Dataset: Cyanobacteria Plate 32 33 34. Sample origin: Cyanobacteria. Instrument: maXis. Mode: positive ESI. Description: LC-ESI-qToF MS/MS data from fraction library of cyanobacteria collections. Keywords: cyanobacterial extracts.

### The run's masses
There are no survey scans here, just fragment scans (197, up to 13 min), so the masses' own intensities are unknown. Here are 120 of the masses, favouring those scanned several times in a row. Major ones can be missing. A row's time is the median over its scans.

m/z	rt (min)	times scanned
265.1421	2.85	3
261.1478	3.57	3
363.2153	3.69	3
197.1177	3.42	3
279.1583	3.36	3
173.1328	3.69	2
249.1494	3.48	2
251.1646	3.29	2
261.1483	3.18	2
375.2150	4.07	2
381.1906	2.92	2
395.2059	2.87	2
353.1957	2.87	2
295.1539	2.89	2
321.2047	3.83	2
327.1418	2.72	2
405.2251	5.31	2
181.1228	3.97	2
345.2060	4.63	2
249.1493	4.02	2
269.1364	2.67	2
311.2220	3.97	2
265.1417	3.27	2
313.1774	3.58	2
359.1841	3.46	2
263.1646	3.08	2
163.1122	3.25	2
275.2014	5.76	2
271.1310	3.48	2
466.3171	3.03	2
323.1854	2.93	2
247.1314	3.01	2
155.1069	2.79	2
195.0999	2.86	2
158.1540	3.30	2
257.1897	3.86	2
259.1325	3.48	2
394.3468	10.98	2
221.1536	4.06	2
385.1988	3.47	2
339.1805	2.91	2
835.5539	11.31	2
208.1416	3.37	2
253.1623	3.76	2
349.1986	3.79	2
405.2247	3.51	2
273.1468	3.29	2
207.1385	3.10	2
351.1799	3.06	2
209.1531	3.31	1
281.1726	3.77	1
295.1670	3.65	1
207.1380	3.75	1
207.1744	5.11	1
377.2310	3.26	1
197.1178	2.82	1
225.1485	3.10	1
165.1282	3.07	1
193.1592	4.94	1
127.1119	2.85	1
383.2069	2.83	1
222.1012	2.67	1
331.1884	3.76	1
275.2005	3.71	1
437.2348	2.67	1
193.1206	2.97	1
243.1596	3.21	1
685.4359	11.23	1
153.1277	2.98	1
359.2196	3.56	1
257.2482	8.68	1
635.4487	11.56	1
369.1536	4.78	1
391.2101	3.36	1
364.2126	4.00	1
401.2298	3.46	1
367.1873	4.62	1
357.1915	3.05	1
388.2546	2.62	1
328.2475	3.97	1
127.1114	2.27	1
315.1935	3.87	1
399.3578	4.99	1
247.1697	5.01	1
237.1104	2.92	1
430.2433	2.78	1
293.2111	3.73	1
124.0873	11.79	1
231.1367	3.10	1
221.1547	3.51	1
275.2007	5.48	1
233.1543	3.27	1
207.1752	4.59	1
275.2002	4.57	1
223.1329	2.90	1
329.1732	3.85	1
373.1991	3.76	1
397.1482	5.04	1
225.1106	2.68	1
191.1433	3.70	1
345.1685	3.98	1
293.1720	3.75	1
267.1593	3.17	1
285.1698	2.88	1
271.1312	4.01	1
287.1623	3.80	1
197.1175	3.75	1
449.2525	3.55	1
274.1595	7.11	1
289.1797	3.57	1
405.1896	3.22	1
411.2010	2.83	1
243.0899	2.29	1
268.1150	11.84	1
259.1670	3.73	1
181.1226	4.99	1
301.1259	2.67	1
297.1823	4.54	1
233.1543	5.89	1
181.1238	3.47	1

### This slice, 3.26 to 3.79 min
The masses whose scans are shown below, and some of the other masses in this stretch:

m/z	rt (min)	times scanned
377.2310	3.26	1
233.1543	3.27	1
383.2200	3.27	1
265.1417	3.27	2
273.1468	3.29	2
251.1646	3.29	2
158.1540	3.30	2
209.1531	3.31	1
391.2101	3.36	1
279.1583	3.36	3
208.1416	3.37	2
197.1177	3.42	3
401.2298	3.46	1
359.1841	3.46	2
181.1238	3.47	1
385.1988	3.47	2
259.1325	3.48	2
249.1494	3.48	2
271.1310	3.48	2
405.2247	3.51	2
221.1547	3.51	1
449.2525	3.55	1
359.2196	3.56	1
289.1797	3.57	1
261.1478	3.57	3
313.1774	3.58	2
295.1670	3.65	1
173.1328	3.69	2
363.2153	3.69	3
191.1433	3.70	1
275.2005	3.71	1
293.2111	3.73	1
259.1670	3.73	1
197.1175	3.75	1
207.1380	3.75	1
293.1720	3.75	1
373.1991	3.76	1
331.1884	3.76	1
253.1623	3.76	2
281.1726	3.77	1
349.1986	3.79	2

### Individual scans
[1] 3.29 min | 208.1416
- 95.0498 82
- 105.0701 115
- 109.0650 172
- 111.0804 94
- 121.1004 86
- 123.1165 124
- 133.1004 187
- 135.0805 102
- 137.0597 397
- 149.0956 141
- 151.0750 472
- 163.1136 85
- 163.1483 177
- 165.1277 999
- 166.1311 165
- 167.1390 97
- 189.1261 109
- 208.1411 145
Composition C13H19O2+; not identified further. The selected precursor is its M+1 isotope peak.

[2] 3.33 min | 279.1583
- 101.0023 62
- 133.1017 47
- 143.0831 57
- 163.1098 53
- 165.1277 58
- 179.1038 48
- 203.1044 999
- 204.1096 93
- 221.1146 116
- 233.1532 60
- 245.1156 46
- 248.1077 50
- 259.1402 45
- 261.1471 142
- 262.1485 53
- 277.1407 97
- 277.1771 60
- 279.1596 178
Ion formula probably C16H23O4+. Much of the strong signal is not assigned to this ion.

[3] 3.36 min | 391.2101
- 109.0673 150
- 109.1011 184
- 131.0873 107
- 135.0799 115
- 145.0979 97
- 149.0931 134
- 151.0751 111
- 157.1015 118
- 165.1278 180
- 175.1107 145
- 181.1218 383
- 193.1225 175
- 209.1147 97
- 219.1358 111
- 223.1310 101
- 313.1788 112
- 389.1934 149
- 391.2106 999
Ion formula probably C20H32NaO6+.
Peak formulas, by exact mass:
- 109.1011 C8H13+
- 149.0931 C8H14NaO+
- 151.0751 C9H11O2+
- 157.1015 C12H13+
- 165.1278 C11H17O+
- 175.1107 C12H15O+
- 181.1218 C11H17O2+
- 193.1225 C12H17O2+ (C8H15NaO4 lost)
- 209.1147 C10H18NaO3+ (C10H14O3 lost)
- 219.1358 C12H20NaO2+ (C8H12O4 lost)
- 223.1310 C11H20NaO3+ (C9H12O3 lost)
- 391.2106 C20H32NaO6+ (precursor)

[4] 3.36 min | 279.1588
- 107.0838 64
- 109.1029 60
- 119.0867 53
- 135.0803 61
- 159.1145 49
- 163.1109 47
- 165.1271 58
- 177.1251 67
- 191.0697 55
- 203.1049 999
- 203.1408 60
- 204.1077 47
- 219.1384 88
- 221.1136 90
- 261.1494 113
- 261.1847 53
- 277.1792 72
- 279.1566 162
Ion formula probably C16H23O4+. The call may need more than this one scan.

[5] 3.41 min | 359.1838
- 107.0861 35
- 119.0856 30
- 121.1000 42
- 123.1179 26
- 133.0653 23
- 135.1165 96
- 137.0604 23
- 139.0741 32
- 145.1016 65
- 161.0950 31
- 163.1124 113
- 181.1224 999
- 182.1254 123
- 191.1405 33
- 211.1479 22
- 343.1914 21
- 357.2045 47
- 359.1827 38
Formula candidates: C21H27O5+, score 0.17. By mass alone: 135.1165 C10H15+.

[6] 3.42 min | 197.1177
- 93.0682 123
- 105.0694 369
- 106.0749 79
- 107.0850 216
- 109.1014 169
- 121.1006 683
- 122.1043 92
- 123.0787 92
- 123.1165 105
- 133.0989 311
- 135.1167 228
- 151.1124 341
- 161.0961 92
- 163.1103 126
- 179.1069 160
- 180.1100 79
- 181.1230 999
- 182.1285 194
C11H17O3+; most likely C11H16O3 as [M+H]+. No structure assigned.
Peak formulas, by exact mass:
- 105.0694 C8H9+ (C3H8O3 lost)
- 107.0850 C8H11+ (C3H6O3 lost)
- 109.1014 C8H13+ (C3H4O3 lost)
- 123.1165 C9H15+ (C2H2O3 lost)
- 135.1167 C10H15+ (CH2O3 lost)
- 151.1124 C10H15O+ (CH2O2 lost)
- 161.0961 C11H13O+ (2 H2O lost)
- 179.1069 C11H15O2+ (H2O lost)

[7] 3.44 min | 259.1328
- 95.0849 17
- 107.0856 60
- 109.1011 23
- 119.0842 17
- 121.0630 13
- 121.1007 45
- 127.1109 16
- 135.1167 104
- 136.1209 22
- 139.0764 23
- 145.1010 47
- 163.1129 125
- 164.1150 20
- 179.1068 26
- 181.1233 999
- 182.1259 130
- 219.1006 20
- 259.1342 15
Formula only (level 4): ion C16H19O3+; adduct uncertain.
Peak formulas, by exact mass:
- 107.0856 C8H11+ (C8H8O3 lost)
- 135.1167 C10H15+ (C6H4O3 lost)
- 259.1342 C16H19O3+ (precursor)

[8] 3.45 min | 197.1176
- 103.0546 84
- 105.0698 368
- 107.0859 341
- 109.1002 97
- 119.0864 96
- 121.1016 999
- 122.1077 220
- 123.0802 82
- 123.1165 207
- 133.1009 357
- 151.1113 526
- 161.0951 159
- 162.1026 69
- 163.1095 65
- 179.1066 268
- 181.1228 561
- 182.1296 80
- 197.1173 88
C11H17O3+; most likely C11H16O3 as [M+H]+. No structure assigned.
Peak formulas, by exact mass:
- 103.0546 C8H7+
- 105.0698 C8H9+ (C3H8O3 lost)
- 107.0859 C8H11+ (C3H6O3 lost)
- 109.1002 C8H13+ (C3H4O3 lost)
- 119.0864 C9H11+ (C2H6O3 lost)
- 123.1165 C9H15+ (C2H2O3 lost)
- 151.1113 C10H15O+ (CH2O2 lost)
- 161.0951 C11H13O+ (2 H2O lost)
- 179.1066 C11H15O2+ (H2O lost)
- 197.1173 C11H17O3+ (precursor)

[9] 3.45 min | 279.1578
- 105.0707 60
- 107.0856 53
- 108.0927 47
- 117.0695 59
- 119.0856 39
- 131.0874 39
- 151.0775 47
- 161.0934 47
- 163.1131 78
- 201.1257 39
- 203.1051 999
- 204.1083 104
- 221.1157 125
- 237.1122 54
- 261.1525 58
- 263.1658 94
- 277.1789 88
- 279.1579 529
Ion formula probably C16H23O4+. The call may need more than this one scan.

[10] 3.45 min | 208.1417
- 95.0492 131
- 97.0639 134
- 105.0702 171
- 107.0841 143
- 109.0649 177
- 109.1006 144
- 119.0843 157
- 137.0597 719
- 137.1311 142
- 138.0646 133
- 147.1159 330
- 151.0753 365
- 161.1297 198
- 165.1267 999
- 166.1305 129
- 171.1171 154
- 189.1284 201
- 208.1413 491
By mass alone: 109.1006 C8H13+.

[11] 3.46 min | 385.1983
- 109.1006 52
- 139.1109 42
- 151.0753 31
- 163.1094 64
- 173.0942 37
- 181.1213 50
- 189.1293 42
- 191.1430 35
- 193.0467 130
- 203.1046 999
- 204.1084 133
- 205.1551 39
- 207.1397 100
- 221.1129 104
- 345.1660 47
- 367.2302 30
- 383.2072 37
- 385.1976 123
Ion formula probably C21H30NaO5+.
Peak formulas, by exact mass:
- 109.1006 C8H13+
- 139.1109 C9H15O+
- 181.1213 C11H17O2+
- 193.0467 C8H10NaO4+ (C13H20O lost)
- 203.1046 C11H16NaO2+ (C10H14O3 lost)
- 345.1660 C18H26NaO5+ (C3H4 lost)
- 385.1976 C21H30NaO5+ (precursor)

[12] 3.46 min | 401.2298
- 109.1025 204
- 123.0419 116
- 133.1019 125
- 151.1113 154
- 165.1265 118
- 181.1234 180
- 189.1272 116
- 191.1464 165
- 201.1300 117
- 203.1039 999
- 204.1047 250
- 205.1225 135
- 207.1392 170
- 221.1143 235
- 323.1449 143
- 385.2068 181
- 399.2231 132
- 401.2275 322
Ion formula probably C22H34NaO5+.
Peak formulas, by exact mass:
- 123.0419 C5H8NaO2+
- 151.1113 C10H15O+
- 165.1265 C11H17O+
- 181.1234 C11H17O2+
- 189.1272 C13H17O+
- 203.1039 C11H16NaO2+ (C11H18O3 lost)
- 205.1225 C13H17O2+ (C9H17NaO3 lost)
- 207.1392 C13H19O2+ (C9H15NaO3 lost)
- 221.1143 C11H18NaO3+ (C11H16O2 lost)
- 401.2275 C22H34NaO5+ (precursor)

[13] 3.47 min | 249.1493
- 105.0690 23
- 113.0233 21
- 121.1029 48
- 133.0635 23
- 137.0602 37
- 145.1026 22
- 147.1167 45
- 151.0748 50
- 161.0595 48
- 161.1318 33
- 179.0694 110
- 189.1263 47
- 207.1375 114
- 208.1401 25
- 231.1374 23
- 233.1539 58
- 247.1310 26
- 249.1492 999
Composition C15H21O3+; not identified further.
Peak formulas, by exact mass:
- 105.0690 C8H9+ (C7H12O3 lost)
- 113.0233 C5H5O3+ (C10H16 lost)
- 137.0602 C8H9O2+ (C7H12O lost)
- 147.1167 C11H15+ (C4H6O3 lost)
- 151.0748 C9H11O2+ (C6H10O lost)
- 161.0595 C10H9O2+ (C5H12O lost)
- 161.1318 C12H17+ (C3H4O3 lost)
- 179.0694 C10H11O3+ (C5H10 lost)
- 189.1263 C13H17O+ (C2H4O2 lost)
- 207.1375 C13H19O2+ (C2H2O lost)
- 231.1374 C15H19O2+ (H2O lost)
- 249.1492 C15H21O3+ (precursor)

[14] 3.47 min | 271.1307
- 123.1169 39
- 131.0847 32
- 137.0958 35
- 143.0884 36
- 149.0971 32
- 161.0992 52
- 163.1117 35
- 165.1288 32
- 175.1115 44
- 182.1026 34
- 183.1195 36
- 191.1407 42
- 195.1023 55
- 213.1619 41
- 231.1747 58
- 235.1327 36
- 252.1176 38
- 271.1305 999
Ion formula probably C15H20NaO3+.
Peak formulas, by exact mass:
- 123.1169 C9H15+ (C6H5NaO3 lost)
- 131.0847 C10H11+ (C5H9NaO3 lost)
- 137.0958 C9H13O+ (C6H7NaO2 lost)
- 175.1115 C12H15O+ (C3H5NaO2 lost)
- 195.1023 C11H15O3+ (C4H5Na lost)
- 235.1327 C14H19O3+ (CHNa lost)
- 271.1305 C15H20NaO3+ (precursor)

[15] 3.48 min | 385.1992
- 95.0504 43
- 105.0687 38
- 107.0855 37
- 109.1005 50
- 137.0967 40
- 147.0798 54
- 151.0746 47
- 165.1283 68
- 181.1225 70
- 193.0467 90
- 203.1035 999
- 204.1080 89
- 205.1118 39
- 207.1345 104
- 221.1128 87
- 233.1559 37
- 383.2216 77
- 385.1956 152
C21H30NaO5+; most likely C21H30O5 as [M+Na]+. No structure assigned. Another ion of the same compound would help confirm this.
Peak formulas, by exact mass:
- 109.1005 C8H13+
- 147.0798 C10H11O+
- 151.0746 C9H11O2+
- 165.1283 C11H17O+
- 181.1225 C11H17O2+
- 193.0467 C8H10NaO4+ (C13H20O lost)
- 203.1035 C11H16NaO2+ (C10H14O3 lost)
- 207.1345 C11H20NaO2+ (C10H10O3 lost)

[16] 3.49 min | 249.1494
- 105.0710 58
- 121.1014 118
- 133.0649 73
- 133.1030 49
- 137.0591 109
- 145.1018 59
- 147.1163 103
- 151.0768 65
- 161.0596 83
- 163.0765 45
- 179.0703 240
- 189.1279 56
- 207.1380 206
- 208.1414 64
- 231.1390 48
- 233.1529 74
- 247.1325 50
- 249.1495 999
Composition C15H21O3+; not identified further.
Peak formulas, by exact mass:
- 133.0649 C9H9O+ (C6H12O2 lost)
- 137.0591 C8H9O2+ (C7H12O lost)
- 147.1163 C11H15+ (C4H6O3 lost)
- 161.0596 C10H9O2+ (C5H12O lost)
- 179.0703 C10H11O3+ (C5H10 lost)
- 189.1279 C13H17O+ (C2H4O2 lost)
- 207.1380 C13H19O2+ (C2H2O lost)
- 231.1390 C15H19O2+ (H2O lost)
- 249.1495 C15H21O3+ (precursor)

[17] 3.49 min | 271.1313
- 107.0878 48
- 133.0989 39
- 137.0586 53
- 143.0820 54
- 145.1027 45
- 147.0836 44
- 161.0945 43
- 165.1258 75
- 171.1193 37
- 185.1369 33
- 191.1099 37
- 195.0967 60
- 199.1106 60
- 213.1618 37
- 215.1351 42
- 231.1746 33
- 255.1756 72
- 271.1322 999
Ion formula probably C15H20NaO3+.

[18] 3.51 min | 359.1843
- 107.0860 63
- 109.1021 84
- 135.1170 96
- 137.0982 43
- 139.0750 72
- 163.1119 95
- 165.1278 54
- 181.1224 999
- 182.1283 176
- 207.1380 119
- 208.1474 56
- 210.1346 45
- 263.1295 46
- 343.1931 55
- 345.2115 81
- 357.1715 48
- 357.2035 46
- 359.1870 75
Ion formula probably C21H27O5+.
Peak formulas, by exact mass:
- 107.0860 C8H11+
- 109.1021 C8H13+
- 135.1170 C10H15+
- 139.0750 C8H11O2+
- 165.1278 C11H17O+ (C10H10O4 lost)
- 181.1224 C11H17O2+ (C10H10O3 lost)
- 207.1380 C13H19O2+ (C8H8O3 lost)
- 359.1870 C21H27O5+ (precursor)

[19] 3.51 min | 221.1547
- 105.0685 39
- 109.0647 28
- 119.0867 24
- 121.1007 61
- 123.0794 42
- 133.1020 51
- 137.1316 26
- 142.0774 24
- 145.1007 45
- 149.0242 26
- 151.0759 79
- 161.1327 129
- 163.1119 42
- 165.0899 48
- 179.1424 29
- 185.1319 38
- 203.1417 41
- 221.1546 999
Composition C14H21O2+; not identified further.
Peak formulas, by exact mass:
- 109.0647 C7H9O+ (C7H12O lost)
- 137.1316 C10H17+ (C4H4O2 lost)
- 142.0774 C11H10+•
- 151.0759 C9H11O2+ (C5H10 lost)
- 161.1327 C12H17+ (C2H4O2 lost)
- 165.0899 C10H13O2+ (C4H8 lost)
- 179.1424 C12H19O+ (C2H2O lost)
- 185.1319 C14H17+ (2 H2O lost)
- 203.1417 C14H19O+ (H2O lost)
- 221.1546 C14H21O2+ (precursor)

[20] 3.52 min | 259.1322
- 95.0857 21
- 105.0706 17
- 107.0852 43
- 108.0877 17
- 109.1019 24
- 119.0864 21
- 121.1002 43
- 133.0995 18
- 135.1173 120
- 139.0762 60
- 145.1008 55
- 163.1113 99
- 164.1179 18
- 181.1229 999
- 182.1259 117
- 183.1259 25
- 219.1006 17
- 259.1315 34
Formula candidates: C16H19O3+, score 0.60. Under C16H19O3+: assigned product ions: 139.0762 C8H11O2+, 135.1173 C10H15+, 107.0852 C8H11+.

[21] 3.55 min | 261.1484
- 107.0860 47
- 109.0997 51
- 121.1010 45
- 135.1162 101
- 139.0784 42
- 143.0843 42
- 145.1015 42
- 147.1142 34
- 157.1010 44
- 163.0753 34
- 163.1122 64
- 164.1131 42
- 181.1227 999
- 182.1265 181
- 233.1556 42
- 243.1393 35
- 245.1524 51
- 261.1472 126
Formula only (level 4): ion C16H21O3+; adduct uncertain.
Peak formulas, by exact mass:
- 107.0860 C8H11+ (C8H10O3 lost)
- 135.1162 C10H15+ (C6H6O3 lost)
- 157.1010 C12H13+ (C4H8O3 lost)
- 181.1227 C11H17O2+ (C5H4O lost)
- 261.1472 C16H21O3+ (precursor)

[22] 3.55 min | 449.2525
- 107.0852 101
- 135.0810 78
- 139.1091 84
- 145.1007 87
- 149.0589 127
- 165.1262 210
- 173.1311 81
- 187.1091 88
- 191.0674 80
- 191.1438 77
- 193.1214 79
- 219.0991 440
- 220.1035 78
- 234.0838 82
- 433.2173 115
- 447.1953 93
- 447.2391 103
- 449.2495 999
By mass alone: 107.0852 C8H11+.

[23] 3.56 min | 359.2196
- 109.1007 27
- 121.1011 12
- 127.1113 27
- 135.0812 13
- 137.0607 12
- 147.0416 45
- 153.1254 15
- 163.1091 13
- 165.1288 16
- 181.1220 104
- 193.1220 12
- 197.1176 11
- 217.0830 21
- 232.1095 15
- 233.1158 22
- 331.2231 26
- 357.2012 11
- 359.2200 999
Ion formula probably C20H32NaO4+.
Peak formulas, by exact mass:
- 109.1007 C8H13+
- 127.1113 C8H15O+
- 137.0607 C8H9O2+
- 147.0416 C7H8NaO2+
- 153.1254 C8H18NaO+
- 181.1220 C11H17O2+ (C9H15NaO2 lost)
- 193.1220 C12H17O2+ (C8H15NaO2 lost)
- 197.1176 C11H17O3+ (C9H15NaO lost)
- 217.0830 C11H14NaO3+ (C9H18O lost)
- 331.2231 C19H32NaO3+ (CO lost)
- 359.2200 C20H32NaO4+ (precursor)

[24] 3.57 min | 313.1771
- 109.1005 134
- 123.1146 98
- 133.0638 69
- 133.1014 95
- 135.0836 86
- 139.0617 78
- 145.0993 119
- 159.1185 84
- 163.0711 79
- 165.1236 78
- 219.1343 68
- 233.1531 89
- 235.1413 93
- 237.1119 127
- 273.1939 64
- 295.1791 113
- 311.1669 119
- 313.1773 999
Composition C18H26NaO3+; not identified further. Another ion of the same compound would help confirm this.

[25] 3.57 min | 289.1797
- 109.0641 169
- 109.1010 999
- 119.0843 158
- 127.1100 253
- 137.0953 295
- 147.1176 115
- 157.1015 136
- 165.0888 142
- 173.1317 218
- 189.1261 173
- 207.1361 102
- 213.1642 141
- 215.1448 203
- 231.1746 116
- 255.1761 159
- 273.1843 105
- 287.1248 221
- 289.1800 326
Composition C18H25O3+; not identified further.
Peak formulas, by exact mass:
- 109.0641 C7H9O+ (C11H16O2 lost)
- 109.1010 C8H13+ (C10H12O3 lost)
- 137.0953 C9H13O+ (C9H12O2 lost)
- 147.1176 C11H15+ (C7H10O3 lost)
- 157.1015 C12H13+ (C6H12O3 lost)
- 173.1317 C13H17+ (C5H8O3 lost)
- 189.1261 C13H17O+ (C5H8O2 lost)
- 213.1642 C16H21+ (C2H4O3 lost)
- 231.1746 C16H23O+ (C2H2O2 lost)
- 289.1800 C18H25O3+ (precursor)

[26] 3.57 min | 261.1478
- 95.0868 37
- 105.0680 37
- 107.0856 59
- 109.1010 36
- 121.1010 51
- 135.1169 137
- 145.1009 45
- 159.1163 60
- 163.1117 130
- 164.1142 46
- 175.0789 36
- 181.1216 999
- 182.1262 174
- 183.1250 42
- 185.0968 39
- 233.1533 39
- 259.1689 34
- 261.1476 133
Ion formula probably C16H21O3+. The call may need more than this one scan.
Peak formulas, by exact mass:
- 107.0856 C8H11+ (C8H10O3 lost)
- 135.1169 C10H15+ (C6H6O3 lost)
- 159.1163 C12H15+ (C4H6O3 lost)
- 181.1216 C11H17O2+ (C5H4O lost)
- 261.1476 C16H21O3+ (precursor)

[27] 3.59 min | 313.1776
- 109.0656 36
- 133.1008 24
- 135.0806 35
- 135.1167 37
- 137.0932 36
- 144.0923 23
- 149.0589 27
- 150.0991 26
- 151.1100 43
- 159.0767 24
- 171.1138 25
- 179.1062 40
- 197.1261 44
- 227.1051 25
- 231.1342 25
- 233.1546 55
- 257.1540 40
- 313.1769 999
Composition C18H26NaO3+; not identified further. Another ion of the same compound would help confirm this.
Peak formulas, by exact mass:
- 109.0656 C7H9O+
- 135.1167 C10H15+ (C8H11NaO3 lost)
- 137.0932 C7H14NaO+ (C11H12O2 lost)
- 144.0923 C11H12+•
- 149.0589 C9H9O2+ (C9H17NaO lost)
- 151.1100 C8H16NaO+ (C10H10O2 lost)
- 179.1062 C11H15O2+ (C7H11NaO lost)
- 231.1342 C13H20NaO2+ (C5H6O lost)
- 233.1546 C15H21O2+ (C3H5NaO lost)
- 257.1540 C17H21O2+
- 313.1769 C18H26NaO3+ (precursor)

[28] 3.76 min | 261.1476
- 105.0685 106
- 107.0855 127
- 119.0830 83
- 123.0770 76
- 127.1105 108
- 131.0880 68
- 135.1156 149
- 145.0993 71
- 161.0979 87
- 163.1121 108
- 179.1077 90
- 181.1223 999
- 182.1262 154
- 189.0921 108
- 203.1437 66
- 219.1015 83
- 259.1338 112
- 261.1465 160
Formula candidates: C16H21O3+, score 0.56. Under C16H21O3+: fragment formulas: 219.1015 C13H15O3+, 203.1437 C14H19O+, 189.0921 C12H13O2+, 181.1223 C11H17O2+, 179.1077 C11H15O2+, 107.0855 C8H11+.

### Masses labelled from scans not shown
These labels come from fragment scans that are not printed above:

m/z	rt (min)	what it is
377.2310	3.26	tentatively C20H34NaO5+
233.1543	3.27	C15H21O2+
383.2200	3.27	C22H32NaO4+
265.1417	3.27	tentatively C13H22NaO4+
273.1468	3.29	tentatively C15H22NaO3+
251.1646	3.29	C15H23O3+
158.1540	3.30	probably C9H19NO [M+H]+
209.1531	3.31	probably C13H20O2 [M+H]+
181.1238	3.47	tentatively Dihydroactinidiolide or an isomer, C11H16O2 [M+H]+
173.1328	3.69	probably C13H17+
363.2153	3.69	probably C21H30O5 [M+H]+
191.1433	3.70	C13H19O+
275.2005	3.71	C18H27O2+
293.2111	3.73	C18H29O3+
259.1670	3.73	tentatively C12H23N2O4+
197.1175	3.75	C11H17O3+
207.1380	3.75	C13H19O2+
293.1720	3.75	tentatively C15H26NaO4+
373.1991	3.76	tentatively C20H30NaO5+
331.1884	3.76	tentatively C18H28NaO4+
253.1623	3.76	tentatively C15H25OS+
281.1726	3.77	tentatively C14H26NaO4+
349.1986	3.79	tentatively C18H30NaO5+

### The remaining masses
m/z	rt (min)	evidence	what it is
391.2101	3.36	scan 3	tentatively C20H32NaO6+
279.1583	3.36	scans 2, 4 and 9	tentatively C16H23O4+ (the spectrum may be mixed)
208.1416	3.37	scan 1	perhaps an isotope peak of C13H19O2+
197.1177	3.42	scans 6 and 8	probably C11H16O3 [M+H]+
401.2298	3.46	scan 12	tentatively C22H34NaO5+
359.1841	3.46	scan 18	tentatively C21H27O5+
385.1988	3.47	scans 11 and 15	probably C21H30O5 [M+Na]+
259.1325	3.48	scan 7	C16H19O3+
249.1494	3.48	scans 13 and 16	C15H21O3+
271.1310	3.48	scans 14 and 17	tentatively C15H20NaO3+
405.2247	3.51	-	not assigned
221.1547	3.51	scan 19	C14H21O2+
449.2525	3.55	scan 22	not assigned
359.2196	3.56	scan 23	tentatively C20H32NaO4+
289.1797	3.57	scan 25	C18H25O3+
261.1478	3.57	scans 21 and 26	C16H21O3+
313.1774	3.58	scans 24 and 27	probably C18H26NaO3+
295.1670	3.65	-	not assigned